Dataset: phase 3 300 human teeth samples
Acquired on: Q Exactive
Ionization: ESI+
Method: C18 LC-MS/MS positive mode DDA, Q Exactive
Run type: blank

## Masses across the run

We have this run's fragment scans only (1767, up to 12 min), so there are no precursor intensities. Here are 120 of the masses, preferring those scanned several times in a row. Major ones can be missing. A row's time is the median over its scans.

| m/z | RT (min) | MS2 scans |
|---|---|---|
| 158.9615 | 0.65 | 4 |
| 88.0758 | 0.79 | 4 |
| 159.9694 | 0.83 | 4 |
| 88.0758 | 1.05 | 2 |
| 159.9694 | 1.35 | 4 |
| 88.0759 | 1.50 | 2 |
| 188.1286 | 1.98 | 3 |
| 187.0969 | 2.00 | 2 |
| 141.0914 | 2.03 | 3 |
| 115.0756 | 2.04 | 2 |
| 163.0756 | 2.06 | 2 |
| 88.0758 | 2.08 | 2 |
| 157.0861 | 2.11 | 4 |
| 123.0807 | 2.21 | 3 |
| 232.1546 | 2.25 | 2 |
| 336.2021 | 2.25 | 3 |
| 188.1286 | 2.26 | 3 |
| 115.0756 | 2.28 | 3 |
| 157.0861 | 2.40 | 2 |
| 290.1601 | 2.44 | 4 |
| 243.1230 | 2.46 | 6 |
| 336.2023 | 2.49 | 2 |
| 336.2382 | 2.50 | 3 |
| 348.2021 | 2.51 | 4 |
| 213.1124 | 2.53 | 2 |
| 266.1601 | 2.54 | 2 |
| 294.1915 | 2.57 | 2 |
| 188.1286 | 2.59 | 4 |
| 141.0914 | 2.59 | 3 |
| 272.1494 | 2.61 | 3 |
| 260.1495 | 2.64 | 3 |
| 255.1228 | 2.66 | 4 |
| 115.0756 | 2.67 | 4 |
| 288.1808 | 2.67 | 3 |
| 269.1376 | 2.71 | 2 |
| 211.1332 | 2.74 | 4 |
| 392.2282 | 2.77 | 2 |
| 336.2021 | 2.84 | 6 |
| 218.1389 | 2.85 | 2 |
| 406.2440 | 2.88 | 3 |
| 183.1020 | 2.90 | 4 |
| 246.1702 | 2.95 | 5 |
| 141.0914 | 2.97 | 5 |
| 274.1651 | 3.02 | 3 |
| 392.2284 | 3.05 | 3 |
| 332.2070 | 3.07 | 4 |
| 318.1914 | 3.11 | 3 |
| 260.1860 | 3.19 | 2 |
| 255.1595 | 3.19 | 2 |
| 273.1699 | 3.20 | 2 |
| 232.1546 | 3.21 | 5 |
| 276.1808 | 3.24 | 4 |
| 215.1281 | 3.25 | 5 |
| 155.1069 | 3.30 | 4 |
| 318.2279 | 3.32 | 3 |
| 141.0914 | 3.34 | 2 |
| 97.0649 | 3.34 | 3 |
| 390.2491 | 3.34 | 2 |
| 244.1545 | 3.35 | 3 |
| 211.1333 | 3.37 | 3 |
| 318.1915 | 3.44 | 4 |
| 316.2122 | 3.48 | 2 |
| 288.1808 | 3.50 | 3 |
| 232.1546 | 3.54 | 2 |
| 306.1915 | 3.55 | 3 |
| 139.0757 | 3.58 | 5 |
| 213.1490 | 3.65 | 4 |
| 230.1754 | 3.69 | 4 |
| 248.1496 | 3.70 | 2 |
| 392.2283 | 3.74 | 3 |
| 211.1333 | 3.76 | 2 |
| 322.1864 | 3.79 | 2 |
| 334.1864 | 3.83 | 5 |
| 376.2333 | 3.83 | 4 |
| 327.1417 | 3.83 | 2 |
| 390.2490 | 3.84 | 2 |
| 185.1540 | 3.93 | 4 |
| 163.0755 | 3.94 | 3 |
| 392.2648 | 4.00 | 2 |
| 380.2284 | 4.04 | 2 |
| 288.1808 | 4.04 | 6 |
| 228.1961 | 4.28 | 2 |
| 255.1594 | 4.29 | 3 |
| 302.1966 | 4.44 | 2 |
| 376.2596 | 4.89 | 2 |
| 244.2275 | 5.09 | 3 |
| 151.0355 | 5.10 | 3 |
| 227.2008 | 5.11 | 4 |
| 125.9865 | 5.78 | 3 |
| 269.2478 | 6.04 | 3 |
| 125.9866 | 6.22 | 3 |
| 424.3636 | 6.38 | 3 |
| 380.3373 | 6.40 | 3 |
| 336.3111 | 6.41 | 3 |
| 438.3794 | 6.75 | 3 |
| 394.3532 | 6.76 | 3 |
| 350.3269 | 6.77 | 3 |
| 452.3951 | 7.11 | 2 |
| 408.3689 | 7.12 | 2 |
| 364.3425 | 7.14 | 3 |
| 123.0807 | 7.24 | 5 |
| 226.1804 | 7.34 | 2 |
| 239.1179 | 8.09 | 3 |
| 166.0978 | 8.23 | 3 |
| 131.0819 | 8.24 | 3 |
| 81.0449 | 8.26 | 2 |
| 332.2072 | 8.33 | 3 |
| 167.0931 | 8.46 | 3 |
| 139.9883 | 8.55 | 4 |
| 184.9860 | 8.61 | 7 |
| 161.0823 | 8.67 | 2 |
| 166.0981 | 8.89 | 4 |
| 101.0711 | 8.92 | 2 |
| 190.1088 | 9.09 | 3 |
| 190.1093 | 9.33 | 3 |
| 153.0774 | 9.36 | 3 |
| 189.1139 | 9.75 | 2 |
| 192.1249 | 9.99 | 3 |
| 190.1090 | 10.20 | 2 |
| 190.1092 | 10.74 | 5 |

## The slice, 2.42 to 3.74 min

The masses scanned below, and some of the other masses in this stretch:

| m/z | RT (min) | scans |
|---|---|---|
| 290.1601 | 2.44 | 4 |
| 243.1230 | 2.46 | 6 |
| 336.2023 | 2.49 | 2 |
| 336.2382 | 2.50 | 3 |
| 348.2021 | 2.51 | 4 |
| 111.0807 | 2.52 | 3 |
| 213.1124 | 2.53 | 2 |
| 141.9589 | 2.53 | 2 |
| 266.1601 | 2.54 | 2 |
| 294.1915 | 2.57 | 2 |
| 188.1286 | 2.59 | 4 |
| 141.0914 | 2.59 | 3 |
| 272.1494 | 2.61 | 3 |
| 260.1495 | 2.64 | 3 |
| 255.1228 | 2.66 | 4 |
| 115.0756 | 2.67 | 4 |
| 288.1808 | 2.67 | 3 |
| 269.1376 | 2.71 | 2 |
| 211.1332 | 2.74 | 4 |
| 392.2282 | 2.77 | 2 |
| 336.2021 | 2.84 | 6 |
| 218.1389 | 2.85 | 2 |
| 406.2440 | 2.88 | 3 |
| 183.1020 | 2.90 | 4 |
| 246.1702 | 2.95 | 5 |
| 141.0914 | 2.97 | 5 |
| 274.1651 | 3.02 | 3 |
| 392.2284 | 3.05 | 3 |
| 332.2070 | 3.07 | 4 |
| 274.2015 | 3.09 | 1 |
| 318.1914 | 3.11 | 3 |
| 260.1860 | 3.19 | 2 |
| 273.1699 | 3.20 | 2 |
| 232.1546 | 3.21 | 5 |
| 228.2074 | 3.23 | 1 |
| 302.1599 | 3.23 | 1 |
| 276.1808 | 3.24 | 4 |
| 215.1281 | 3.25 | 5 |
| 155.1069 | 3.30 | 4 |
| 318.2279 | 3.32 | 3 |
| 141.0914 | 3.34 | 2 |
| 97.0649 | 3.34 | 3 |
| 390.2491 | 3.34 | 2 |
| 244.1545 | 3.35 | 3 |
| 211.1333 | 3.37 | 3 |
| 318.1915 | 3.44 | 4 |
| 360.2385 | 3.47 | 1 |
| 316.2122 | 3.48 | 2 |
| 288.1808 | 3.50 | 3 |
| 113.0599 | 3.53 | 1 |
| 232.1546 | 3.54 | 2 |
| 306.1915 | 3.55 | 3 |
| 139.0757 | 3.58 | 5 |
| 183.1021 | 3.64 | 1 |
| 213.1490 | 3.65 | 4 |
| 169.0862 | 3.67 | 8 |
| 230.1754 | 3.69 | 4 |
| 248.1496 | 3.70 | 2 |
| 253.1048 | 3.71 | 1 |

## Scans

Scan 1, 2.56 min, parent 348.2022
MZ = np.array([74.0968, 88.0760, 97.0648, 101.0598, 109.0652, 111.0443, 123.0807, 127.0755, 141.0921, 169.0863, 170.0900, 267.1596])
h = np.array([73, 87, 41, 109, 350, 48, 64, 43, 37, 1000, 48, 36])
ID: C16H30NO7+; most likely C16H26O7 as [M+NH4]+. No structure assigned.
Annotated peaks:
- 97.0648 C6H9O+
- 101.0598 C5H9O2+
- 109.0652 C7H9O+
- 111.0443 C6H7O2+
- 127.0755 C7H11O2+
- 169.0863 C9H13O3+

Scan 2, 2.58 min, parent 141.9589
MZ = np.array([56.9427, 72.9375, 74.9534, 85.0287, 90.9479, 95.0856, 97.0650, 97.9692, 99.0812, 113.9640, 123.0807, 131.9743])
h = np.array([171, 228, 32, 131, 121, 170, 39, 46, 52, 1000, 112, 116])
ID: Probably not a sample metabolite as such: iron adduct ion, FeC3H4NO2+.

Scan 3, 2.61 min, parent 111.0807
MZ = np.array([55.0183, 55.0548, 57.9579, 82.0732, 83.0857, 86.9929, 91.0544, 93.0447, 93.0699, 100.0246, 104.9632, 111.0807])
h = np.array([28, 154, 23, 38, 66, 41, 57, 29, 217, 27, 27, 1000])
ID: C7H11O+; most likely C7H10O as [M+H]+. No structure assigned.
Annotated peaks:
- 55.0183 C3H3O+ (loss of C4H8)
- 55.0548 C4H7+ (loss of C3H4O)
- 83.0857 C6H11+ (loss of CO)
- 93.0699 C7H9+ (loss of H2O)
- 111.0807 C7H11O+ (precursor)
Candidates for C7H12O2 [M+H-H2O]+, with the chance of each:
- 0.11 Cyclohexanecarboxylic acid, O=C(O)C1CCCCC1
- 0.04 4-Heptenoic acid, CCC=CCCC(=O)O
- 0.85 none of these

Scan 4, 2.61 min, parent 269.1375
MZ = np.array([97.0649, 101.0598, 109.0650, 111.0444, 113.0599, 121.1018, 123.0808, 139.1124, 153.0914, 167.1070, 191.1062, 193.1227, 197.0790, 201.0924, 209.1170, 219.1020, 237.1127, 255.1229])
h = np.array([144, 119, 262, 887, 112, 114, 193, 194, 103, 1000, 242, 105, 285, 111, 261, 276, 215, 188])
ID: Ion formula probably C14H21O5+.
Annotated peaks:
- 97.0649 C6H9O+
- 101.0598 C5H9O2+
- 109.0650 C7H9O+
- 111.0444 C6H7O2+
- 113.0599 C6H9O2+
- 121.1018 C9H13+
- 139.1124 C9H15O+
- 153.0914 C9H13O2+
- 167.1070 C10H15O2+
- 191.1062 C12H15O2+ (loss of C2H6O3)
- 193.1227 C12H17O2+ (loss of C2H4O3)
- 201.0924 C13H13O2+
- 209.1170 C12H17O3+ (loss of C2H4O2)
- 219.1020 C13H15O3+
- 237.1127 C13H17O4+ (loss of CH4O)
- 255.1229 C13H19O5+ (loss of CH2)

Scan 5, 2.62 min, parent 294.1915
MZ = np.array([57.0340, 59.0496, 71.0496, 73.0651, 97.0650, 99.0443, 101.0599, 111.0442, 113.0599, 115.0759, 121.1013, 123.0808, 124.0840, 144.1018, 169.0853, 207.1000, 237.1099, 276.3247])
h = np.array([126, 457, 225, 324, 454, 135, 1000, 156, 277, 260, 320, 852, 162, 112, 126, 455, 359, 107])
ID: C13H28NO6+; most likely C13H24O6 as [M+NH4]+. No structure assigned.
Annotated peaks:
- 57.0340 C3H5O+
- 59.0496 C3H7O+
- 71.0496 C4H7O+
- 73.0651 C4H9O+
- 97.0650 C6H9O+
- 99.0443 C5H7O2+
- 101.0599 C5H9O2+
- 111.0442 C6H7O2+
- 113.0599 C6H9O2+
- 115.0759 C6H11O2+
- 121.1013 C9H13+

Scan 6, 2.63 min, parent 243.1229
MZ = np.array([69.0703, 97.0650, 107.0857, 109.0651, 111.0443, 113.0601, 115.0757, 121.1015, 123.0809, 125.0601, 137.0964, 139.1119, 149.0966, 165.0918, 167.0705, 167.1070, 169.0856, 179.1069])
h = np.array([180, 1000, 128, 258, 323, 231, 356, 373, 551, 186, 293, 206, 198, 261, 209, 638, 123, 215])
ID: C12H19O5+; most likely C12H18O5 as [M+H]+. No structure assigned.
Annotated peaks:
- 69.0703 C5H9+
- 97.0650 C6H9O+
- 107.0857 C8H11+
- 109.0651 C7H9O+
- 111.0443 C6H7O2+
- 113.0601 C6H9O2+
- 115.0757 C6H11O2+
- 121.1015 C9H13+
- 125.0601 C7H9O2+
- 137.0964 C9H13O+
- 139.1119 C9H15O+
- 149.0966 C10H13O+ (loss of C2H6O4)
- 165.0918 C10H13O2+ (loss of C2H6O3)
- 167.0705 C9H11O3+ (loss of C3H8O2)
- 167.1070 C10H15O2+ (loss of C2H4O3)
- 169.0856 C9H13O3+ (loss of C3H6O2)
- 179.1069 C11H15O2+ (loss of CH2O2 + H2O)

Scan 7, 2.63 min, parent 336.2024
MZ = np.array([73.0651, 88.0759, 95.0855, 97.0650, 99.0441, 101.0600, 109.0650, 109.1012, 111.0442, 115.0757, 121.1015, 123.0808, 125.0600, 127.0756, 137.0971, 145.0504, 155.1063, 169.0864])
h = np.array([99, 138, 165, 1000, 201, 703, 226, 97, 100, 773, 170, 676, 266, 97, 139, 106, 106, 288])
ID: C15H30NO7+; most likely C15H26O7 as [M+NH4]+. No structure assigned.
Annotated peaks:
- 73.0651 C4H9O+
- 95.0855 C7H11+
- 97.0650 C6H9O+
- 99.0441 C5H7O2+
- 101.0600 C5H9O2+
- 109.0650 C7H9O+
- 109.1012 C8H13+
- 111.0442 C6H7O2+
- 115.0757 C6H11O2+
- 121.1015 C9H13+
- 125.0600 C7H9O2+
- 127.0756 C7H11O2+
- 137.0971 C9H13O+
- 145.0504 C6H9O4+
- 155.1063 C9H15O2+
- 169.0864 C9H13O3+

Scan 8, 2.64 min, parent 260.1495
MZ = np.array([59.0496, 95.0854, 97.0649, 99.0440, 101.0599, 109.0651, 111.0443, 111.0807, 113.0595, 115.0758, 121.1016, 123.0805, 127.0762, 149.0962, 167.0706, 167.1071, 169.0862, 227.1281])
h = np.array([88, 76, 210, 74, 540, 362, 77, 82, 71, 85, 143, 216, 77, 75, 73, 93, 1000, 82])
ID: C12H22NO5+; most likely C12H18O5 as [M+NH4]+. No structure assigned.
Annotated peaks:
- 59.0496 C3H7O+
- 95.0854 C7H11+
- 97.0649 C6H9O+
- 99.0440 C5H7O2+
- 101.0599 C5H9O2+
- 109.0651 C7H9O+
- 111.0443 C6H7O2+
- 111.0807 C7H11O+
- 113.0595 C6H9O2+
- 115.0758 C6H11O2+
- 121.1016 C9H13+
- 127.0762 C7H11O2+
- 149.0962 C10H13O+
- 167.0706 C9H11O3+
- 167.1071 C10H15O2+ (loss of C2H7NO3)
- 169.0862 C9H13O3+ (loss of C3H9NO2)

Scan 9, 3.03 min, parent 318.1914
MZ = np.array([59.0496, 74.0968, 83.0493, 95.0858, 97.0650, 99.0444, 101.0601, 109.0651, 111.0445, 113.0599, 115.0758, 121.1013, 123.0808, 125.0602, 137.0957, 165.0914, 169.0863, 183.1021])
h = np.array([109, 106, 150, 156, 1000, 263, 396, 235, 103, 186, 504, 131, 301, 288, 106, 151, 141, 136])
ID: C15H28NO6+; most likely C15H24O6 as [M+NH4]+. No structure assigned.
Annotated peaks:
- 59.0496 C3H7O+
- 83.0493 C5H7O+
- 95.0858 C7H11+
- 97.0650 C6H9O+
- 99.0444 C5H7O2+
- 101.0601 C5H9O2+
- 109.0651 C7H9O+
- 111.0445 C6H7O2+
- 113.0599 C6H9O2+
- 115.0758 C6H11O2+
- 121.1013 C9H13+
- 125.0602 C7H9O2+
- 137.0957 C9H13O+
- 165.0914 C10H13O2+
- 169.0863 C9H13O3+
- 183.1021 C10H15O3+
Candidates for C15H24O6 [M+NH4]+, with the chance of each:
- 0.11 CC=COC1C(C2COC(C)(C)O2)OC2OC(C)(C)OC21
- 0.89 none of these

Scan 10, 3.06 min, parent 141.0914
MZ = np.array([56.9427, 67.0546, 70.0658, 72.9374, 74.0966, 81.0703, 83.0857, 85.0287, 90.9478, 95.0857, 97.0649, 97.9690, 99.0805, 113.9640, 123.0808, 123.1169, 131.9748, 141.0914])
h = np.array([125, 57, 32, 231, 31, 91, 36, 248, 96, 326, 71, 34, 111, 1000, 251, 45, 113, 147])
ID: C8H13O2+; most likely C8H12O2 as [M+H]+. No structure assigned. Much of the strong signal is not assigned to this ion.

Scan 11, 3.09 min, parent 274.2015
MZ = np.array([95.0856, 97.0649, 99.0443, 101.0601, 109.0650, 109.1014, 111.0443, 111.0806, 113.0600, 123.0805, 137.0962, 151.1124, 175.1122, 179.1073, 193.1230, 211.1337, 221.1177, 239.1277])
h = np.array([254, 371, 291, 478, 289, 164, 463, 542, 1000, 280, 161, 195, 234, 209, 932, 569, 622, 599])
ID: Ion formula probably C14H28NO4+.
Annotated peaks:
- 95.0856 C7H11+
- 97.0649 C6H9O+
- 99.0443 C5H7O2+
- 101.0601 C5H9O2+
- 109.0650 C7H9O+
- 109.1014 C8H13+
- 111.0443 C6H7O2+
- 111.0806 C7H11O+
- 113.0600 C6H9O2+
- 137.0962 C9H13O+
- 175.1122 C12H15O+
- 179.1073 C11H15O2+
- 193.1230 C12H17O2+
- 211.1337 C12H19O3+

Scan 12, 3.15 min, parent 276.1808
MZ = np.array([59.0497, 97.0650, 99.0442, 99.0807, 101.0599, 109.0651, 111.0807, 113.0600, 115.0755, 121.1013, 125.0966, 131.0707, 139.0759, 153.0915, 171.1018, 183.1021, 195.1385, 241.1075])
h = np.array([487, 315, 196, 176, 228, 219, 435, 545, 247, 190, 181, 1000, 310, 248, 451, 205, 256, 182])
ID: C13H26NO5+; most likely C13H22O5 as [M+NH4]+. No structure assigned.
Annotated peaks:
- 59.0497 C3H7O+
- 97.0650 C6H9O+
- 99.0442 C5H7O2+
- 99.0807 C6H11O+
- 101.0599 C5H9O2+
- 109.0651 C7H9O+
- 111.0807 C7H11O+
- 113.0600 C6H9O2+
- 115.0755 C6H11O2+
- 121.1013 C9H13+
- 125.0966 C8H13O+
- 131.0707 C6H11O3+
- 139.0759 C8H11O2+
- 171.1018 C9H15O3+
- 183.1021 C10H15O3+
- 195.1385 C12H19O2+

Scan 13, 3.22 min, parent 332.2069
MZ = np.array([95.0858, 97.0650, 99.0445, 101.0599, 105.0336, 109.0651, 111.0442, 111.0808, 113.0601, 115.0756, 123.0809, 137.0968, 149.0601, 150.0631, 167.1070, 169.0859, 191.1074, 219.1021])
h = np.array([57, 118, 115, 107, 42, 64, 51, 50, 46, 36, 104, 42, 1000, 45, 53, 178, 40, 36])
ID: C16H30NO6+; most likely C16H26O6 as [M+NH4]+. No structure assigned. A better scan would help confirm this.
Annotated peaks:
- 95.0858 C7H11+
- 97.0650 C6H9O+
- 99.0445 C5H7O2+
- 101.0599 C5H9O2+
- 105.0336 C7H5O+
- 109.0651 C7H9O+
- 111.0442 C6H7O2+
- 111.0808 C7H11O+
- 113.0601 C6H9O2+
- 137.0968 C9H13O+
- 149.0601 C9H9O2+
- 167.1070 C10H15O2+
- 169.0859 C9H13O3+

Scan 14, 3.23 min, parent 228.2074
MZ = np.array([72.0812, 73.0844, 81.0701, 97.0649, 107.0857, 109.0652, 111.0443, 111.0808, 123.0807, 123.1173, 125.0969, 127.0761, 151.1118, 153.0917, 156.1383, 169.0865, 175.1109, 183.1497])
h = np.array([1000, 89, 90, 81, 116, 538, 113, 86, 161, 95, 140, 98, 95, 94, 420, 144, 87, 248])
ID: Ion formula probably C12H26N3O+. A better scan would help confirm this.
Annotated peaks:
- 72.0812 C4H10N+
- 81.0701 C6H9+
- 97.0649 C6H9O+
- 107.0857 C8H11+
- 109.0652 C7H9O+
- 111.0808 C7H11O+
- 123.1173 C9H15+
- 125.0969 C8H13O+
- 156.1383 C9H18NO+ (loss of C3H8N2)
- 183.1497 C10H19N2O+ (loss of C2H7N)

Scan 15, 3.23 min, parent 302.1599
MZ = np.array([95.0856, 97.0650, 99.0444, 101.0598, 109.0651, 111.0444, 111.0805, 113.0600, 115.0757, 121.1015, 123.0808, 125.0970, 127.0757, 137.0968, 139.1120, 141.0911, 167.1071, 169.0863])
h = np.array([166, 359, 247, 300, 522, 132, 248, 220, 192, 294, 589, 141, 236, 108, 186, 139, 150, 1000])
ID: C14H24NO6+; most likely C14H20O6 as [M+NH4]+. No structure assigned.
Annotated peaks:
- 95.0856 C7H11+
- 97.0650 C6H9O+
- 99.0444 C5H7O2+
- 101.0598 C5H9O2+
- 109.0651 C7H9O+
- 111.0444 C6H7O2+
- 111.0805 C7H11O+
- 113.0600 C6H9O2+
- 115.0757 C6H11O2+
- 121.1015 C9H13+
- 125.0970 C8H13O+
- 127.0757 C7H11O2+
- 137.0968 C9H13O+
- 139.1120 C9H15O+
- 141.0911 C8H13O2+
- 167.1071 C10H15O2+
- 169.0863 C9H13O3+

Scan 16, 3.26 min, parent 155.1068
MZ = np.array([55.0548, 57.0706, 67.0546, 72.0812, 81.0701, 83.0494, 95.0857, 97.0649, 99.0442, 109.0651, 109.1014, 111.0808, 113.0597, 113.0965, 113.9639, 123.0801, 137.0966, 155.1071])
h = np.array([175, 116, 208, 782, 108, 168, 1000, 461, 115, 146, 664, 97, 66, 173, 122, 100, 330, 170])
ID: C9H15O2+; most likely C9H14O2 as [M+H]+. No structure assigned.
Annotated peaks:
- 55.0548 C4H7+
- 57.0706 C4H9+ (loss of C5H6O2)
- 67.0546 C5H7+ (loss of C4H8O2)
- 81.0701 C6H9+ (loss of C3H6O2)
- 83.0494 C5H7O+ (loss of C4H8O)
- 95.0857 C7H11+ (loss of C2H4O2)
- 97.0649 C6H9O+ (loss of C3H6O)
- 99.0442 C5H7O2+ (loss of C4H8)
- 109.0651 C7H9O+ (loss of C2H6O)
- 109.1014 C8H13+ (loss of CH2O2)
- 111.0808 C7H11O+ (loss of C2H4O)
- 113.0597 C6H9O2+ (loss of C3H6)
- 113.0965 C7H13O+ (loss of C2H2O)
- 137.0966 C9H13O+ (loss of H2O)
- 155.1071 C9H15O2+ (precursor)

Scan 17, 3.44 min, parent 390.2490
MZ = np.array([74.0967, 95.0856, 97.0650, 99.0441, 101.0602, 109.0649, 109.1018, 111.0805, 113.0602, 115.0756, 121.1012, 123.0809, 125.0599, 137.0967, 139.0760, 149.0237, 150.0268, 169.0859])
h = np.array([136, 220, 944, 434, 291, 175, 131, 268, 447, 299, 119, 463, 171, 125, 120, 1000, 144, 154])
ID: Ion formula probably C19H36NO7+. A better scan would help confirm this.
Annotated peaks:
- 95.0856 C7H11+
- 97.0650 C6H9O+
- 99.0441 C5H7O2+
- 101.0602 C5H9O2+
- 109.0649 C7H9O+
- 109.1018 C8H13+
- 111.0805 C7H11O+
- 113.0602 C6H9O2+
- 115.0756 C6H11O2+
- 121.1012 C9H13+
- 125.0599 C7H9O2+
- 137.0967 C9H13O+
- 139.0760 C8H11O2+
- 149.0237 C8H5O3+
- 169.0859 C9H13O3+

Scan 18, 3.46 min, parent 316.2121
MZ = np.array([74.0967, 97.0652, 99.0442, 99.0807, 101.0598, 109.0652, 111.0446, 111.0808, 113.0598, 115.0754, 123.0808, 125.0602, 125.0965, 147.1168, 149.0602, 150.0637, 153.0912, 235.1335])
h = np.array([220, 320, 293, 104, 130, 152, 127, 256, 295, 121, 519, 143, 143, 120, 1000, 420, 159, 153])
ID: Ion formula probably C16H30NO5+.
Annotated peaks:
- 97.0652 C6H9O+
- 99.0442 C5H7O2+
- 99.0807 C6H11O+
- 101.0598 C5H9O2+
- 109.0652 C7H9O+
- 111.0446 C6H7O2+
- 111.0808 C7H11O+
- 113.0598 C6H9O2+
- 115.0754 C6H11O2+
- 125.0602 C7H9O2+
- 125.0965 C8H13O+
- 147.1168 C11H15+
- 149.0602 C9H9O2+
- 153.0912 C9H13O2+
- 235.1335 C14H19O3+

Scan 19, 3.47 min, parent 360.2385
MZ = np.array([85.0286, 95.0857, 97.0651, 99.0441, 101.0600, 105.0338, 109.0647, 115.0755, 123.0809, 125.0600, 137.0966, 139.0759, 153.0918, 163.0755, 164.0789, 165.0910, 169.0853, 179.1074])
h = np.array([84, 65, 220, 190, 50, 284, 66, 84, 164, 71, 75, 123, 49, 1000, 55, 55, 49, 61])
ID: Ranked ion formulas (unconfirmed): C18H34NO6+, score 0.85. Under C18H34NO6+: fragment formulas: 179.1074 C11H15O2+, 169.0853 C9H13O3+, 165.0910 C10H13O2+, 163.0755 C10H11O2+, 153.0918 C9H13O2+, 139.0759 C8H11O2+, 137.0966 C9H13O+, 125.0600 C7H9O2+, 115.0755 C6H11O2+, 109.0647 C7H9O+, 105.0338 C7H5O+, 101.0600 C5H9O2+, 99.0441 C5H7O2+, 97.0651 C6H9O+, 95.0857 C7H11+, 85.0286 C4H5O2+.

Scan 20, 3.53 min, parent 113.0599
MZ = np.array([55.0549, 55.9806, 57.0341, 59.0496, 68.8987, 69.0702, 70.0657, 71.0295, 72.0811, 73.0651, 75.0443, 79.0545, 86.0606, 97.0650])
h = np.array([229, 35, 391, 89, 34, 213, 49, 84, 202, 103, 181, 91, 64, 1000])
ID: Ion formula C6H9O2+; adduct and structure open.

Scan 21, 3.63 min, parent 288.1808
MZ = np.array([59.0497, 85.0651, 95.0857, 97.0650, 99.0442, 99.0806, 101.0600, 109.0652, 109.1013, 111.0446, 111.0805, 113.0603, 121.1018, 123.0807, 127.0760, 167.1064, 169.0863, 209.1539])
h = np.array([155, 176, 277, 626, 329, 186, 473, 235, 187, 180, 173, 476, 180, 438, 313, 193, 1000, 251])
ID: C14H26NO5+; most likely C14H22O5 as [M+NH4]+. No structure assigned.
Annotated peaks:
- 59.0497 C3H7O+
- 85.0651 C5H9O+
- 95.0857 C7H11+
- 97.0650 C6H9O+
- 99.0442 C5H7O2+
- 99.0806 C6H11O+
- 101.0600 C5H9O2+
- 109.0652 C7H9O+
- 109.1013 C8H13+
- 111.0446 C6H7O2+
- 111.0805 C7H11O+
- 113.0603 C6H9O2+
- 121.1018 C9H13+
- 127.0760 C7H11O2+
- 167.1064 C10H15O2+
- 169.0863 C9H13O3+
- 209.1539 C13H21O2+ (loss of CH5NO3)

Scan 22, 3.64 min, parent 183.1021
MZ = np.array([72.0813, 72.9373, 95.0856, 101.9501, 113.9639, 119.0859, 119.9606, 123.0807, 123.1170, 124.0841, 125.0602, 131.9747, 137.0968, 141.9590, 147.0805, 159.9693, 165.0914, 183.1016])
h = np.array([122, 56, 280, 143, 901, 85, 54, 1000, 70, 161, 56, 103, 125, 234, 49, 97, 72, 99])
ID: C10H15O3+; most likely C10H14O3 as [M+H]+. No structure assigned. Much of the strong signal is not assigned to this ion.

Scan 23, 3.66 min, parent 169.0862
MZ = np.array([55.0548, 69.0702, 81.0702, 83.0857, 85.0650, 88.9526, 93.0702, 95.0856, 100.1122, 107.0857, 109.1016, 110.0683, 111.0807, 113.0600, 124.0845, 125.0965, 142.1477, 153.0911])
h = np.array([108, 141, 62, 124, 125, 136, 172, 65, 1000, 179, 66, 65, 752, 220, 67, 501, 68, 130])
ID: Ion formula C9H13O3+; adduct and structure open.
Annotated peaks:
- 55.0548 C4H7+
- 69.0702 C5H9+
- 81.0702 C6H9+ (loss of C3H4O3)
- 83.0857 C6H11+ (loss of C3H2O3)
- 85.0650 C5H9O+ (loss of C4H4O2)
- 93.0702 C7H9+ (loss of C2H4O3)
- 95.0856 C7H11+ (loss of C2H2O3)
- 107.0857 C8H11+ (loss of CH2O3)
- 111.0807 C7H11O+ (loss of C2H2O2)
- 113.0600 C6H9O2+ (loss of C3H4O)
- 125.0965 C8H13O+ (loss of CO2)

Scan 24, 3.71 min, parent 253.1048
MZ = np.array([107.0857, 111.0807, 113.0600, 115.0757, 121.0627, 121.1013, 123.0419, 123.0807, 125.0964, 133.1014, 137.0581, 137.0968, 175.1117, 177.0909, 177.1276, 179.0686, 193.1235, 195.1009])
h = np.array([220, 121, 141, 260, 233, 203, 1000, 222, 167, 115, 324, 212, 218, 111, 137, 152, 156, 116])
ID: C11H18NaO5+; most likely C11H18O5 as [M+Na]+. No structure assigned.
Annotated peaks:
- 107.0857 C8H11+
- 111.0807 C7H11O+
- 113.0600 C6H9O2+
- 115.0757 C6H11O2+
- 121.0627 C6H10NaO+
- 121.1013 C9H13+
- 123.0419 C5H8NaO2+
- 125.0964 C8H13O+
- 133.1014 C10H13+
- 137.0581 C6H10NaO2+
- 137.0968 C9H13O+
- 177.0909 C11H13O2+
- 179.0686 C8H12NaO3+ (loss of C3H6O2)

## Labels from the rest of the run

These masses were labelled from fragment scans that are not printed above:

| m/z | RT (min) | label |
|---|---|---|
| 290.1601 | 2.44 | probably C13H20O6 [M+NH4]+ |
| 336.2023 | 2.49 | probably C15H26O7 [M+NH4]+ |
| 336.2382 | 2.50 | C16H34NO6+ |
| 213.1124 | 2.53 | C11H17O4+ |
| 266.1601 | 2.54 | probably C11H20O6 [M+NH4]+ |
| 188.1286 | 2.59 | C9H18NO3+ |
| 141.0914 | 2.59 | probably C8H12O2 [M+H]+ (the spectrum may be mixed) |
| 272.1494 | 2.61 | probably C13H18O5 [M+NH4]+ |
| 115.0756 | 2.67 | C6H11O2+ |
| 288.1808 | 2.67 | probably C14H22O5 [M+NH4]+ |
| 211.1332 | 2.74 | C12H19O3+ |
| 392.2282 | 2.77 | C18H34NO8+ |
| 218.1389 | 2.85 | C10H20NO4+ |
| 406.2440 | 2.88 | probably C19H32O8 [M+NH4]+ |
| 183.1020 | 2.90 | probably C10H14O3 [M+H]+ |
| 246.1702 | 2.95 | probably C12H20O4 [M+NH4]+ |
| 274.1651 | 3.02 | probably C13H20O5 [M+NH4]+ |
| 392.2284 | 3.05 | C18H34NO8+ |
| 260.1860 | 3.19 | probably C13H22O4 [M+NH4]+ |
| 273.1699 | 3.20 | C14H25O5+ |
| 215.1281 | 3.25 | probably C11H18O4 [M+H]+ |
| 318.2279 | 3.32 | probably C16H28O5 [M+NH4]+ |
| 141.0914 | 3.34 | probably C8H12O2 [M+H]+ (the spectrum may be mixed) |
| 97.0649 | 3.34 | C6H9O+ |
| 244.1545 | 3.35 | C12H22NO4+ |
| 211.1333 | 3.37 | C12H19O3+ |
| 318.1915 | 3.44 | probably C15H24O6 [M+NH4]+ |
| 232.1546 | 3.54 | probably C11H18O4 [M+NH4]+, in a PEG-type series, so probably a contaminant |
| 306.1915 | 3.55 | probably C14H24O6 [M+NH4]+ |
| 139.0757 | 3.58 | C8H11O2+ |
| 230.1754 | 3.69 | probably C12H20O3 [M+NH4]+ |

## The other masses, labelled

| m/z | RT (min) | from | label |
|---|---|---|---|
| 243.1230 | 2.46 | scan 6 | probably C12H18O5 [M+H]+ |
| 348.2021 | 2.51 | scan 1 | probably C16H26O7 [M+NH4]+ |
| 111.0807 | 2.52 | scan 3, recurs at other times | probably C7H10O [M+H]+ (perhaps background, or a peak's tail) |
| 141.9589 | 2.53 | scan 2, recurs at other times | probably an iron adduct ion (perhaps background, or a peak's tail) |
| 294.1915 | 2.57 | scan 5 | probably C13H24O6 [M+NH4]+ |
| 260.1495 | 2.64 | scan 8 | probably C12H18O5 [M+NH4]+ |
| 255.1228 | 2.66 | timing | probably [M+H]+ of the molecule that gives 272.1494 (C13H18O5) |
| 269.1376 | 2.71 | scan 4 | tentatively C14H21O5+ |
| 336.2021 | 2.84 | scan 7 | probably C15H26O7 [M+NH4]+ |
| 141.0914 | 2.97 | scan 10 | probably C8H12O2 [M+H]+ (the spectrum may be mixed) |
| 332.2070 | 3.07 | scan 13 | probably C16H26O6 [M+NH4]+ |
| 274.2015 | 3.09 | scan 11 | tentatively C14H28NO4+ |
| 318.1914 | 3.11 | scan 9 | probably C15H24O6 [M+NH4]+ |
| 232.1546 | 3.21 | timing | probably [M+NH4]+ of the molecule that gives 215.1281 (C11H18O4) |
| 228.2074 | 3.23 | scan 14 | tentatively C12H26N3O+ |
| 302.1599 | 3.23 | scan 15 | probably C14H20O6 [M+NH4]+ |
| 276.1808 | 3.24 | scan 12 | probably C13H22O5 [M+NH4]+, in a PEG-type series, so probably a contaminant |
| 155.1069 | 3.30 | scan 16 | probably C9H14O2 [M+H]+ |
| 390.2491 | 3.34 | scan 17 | tentatively C19H36NO7+ |
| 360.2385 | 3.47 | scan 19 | unknown |
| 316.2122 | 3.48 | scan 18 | tentatively C16H30NO5+ |
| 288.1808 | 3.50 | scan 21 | probably C14H22O5 [M+NH4]+ |
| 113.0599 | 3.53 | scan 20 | probably C6H9O2+ |
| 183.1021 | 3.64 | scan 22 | probably C10H14O3 [M+H]+ (the spectrum may be mixed) |
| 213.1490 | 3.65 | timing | probably [M+H]+ of the molecule that gives 230.1754 (C12H20O3) |
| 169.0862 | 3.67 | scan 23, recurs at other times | C9H13O3+ (perhaps background, or a peak's tail) |
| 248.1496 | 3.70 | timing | probably [M+NH4]+ of the molecule that gives 253.1048 (C11H18O5) |
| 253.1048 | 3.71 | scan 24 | probably C11H18O5 [M+Na]+ |

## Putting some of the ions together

- At 2.61 min, 2 masses probably come from one molecule, C13H18O5: 272.1494 [M+NH4]+ and 255.1228 [M+H]+.
- At 3.25 min, 2 masses probably come from one molecule, C11H18O4: 215.1281 [M+H]+ and 232.1546 [M+NH4]+.
- At 3.69 min, 2 masses probably come from one molecule, C12H20O3: 230.1754 [M+NH4]+ and 213.1490 [M+H]+.
- At 3.71 min, 2 masses probably come from one molecule, C11H18O5: 253.1048 [M+Na]+ and 248.1496 [M+NH4]+.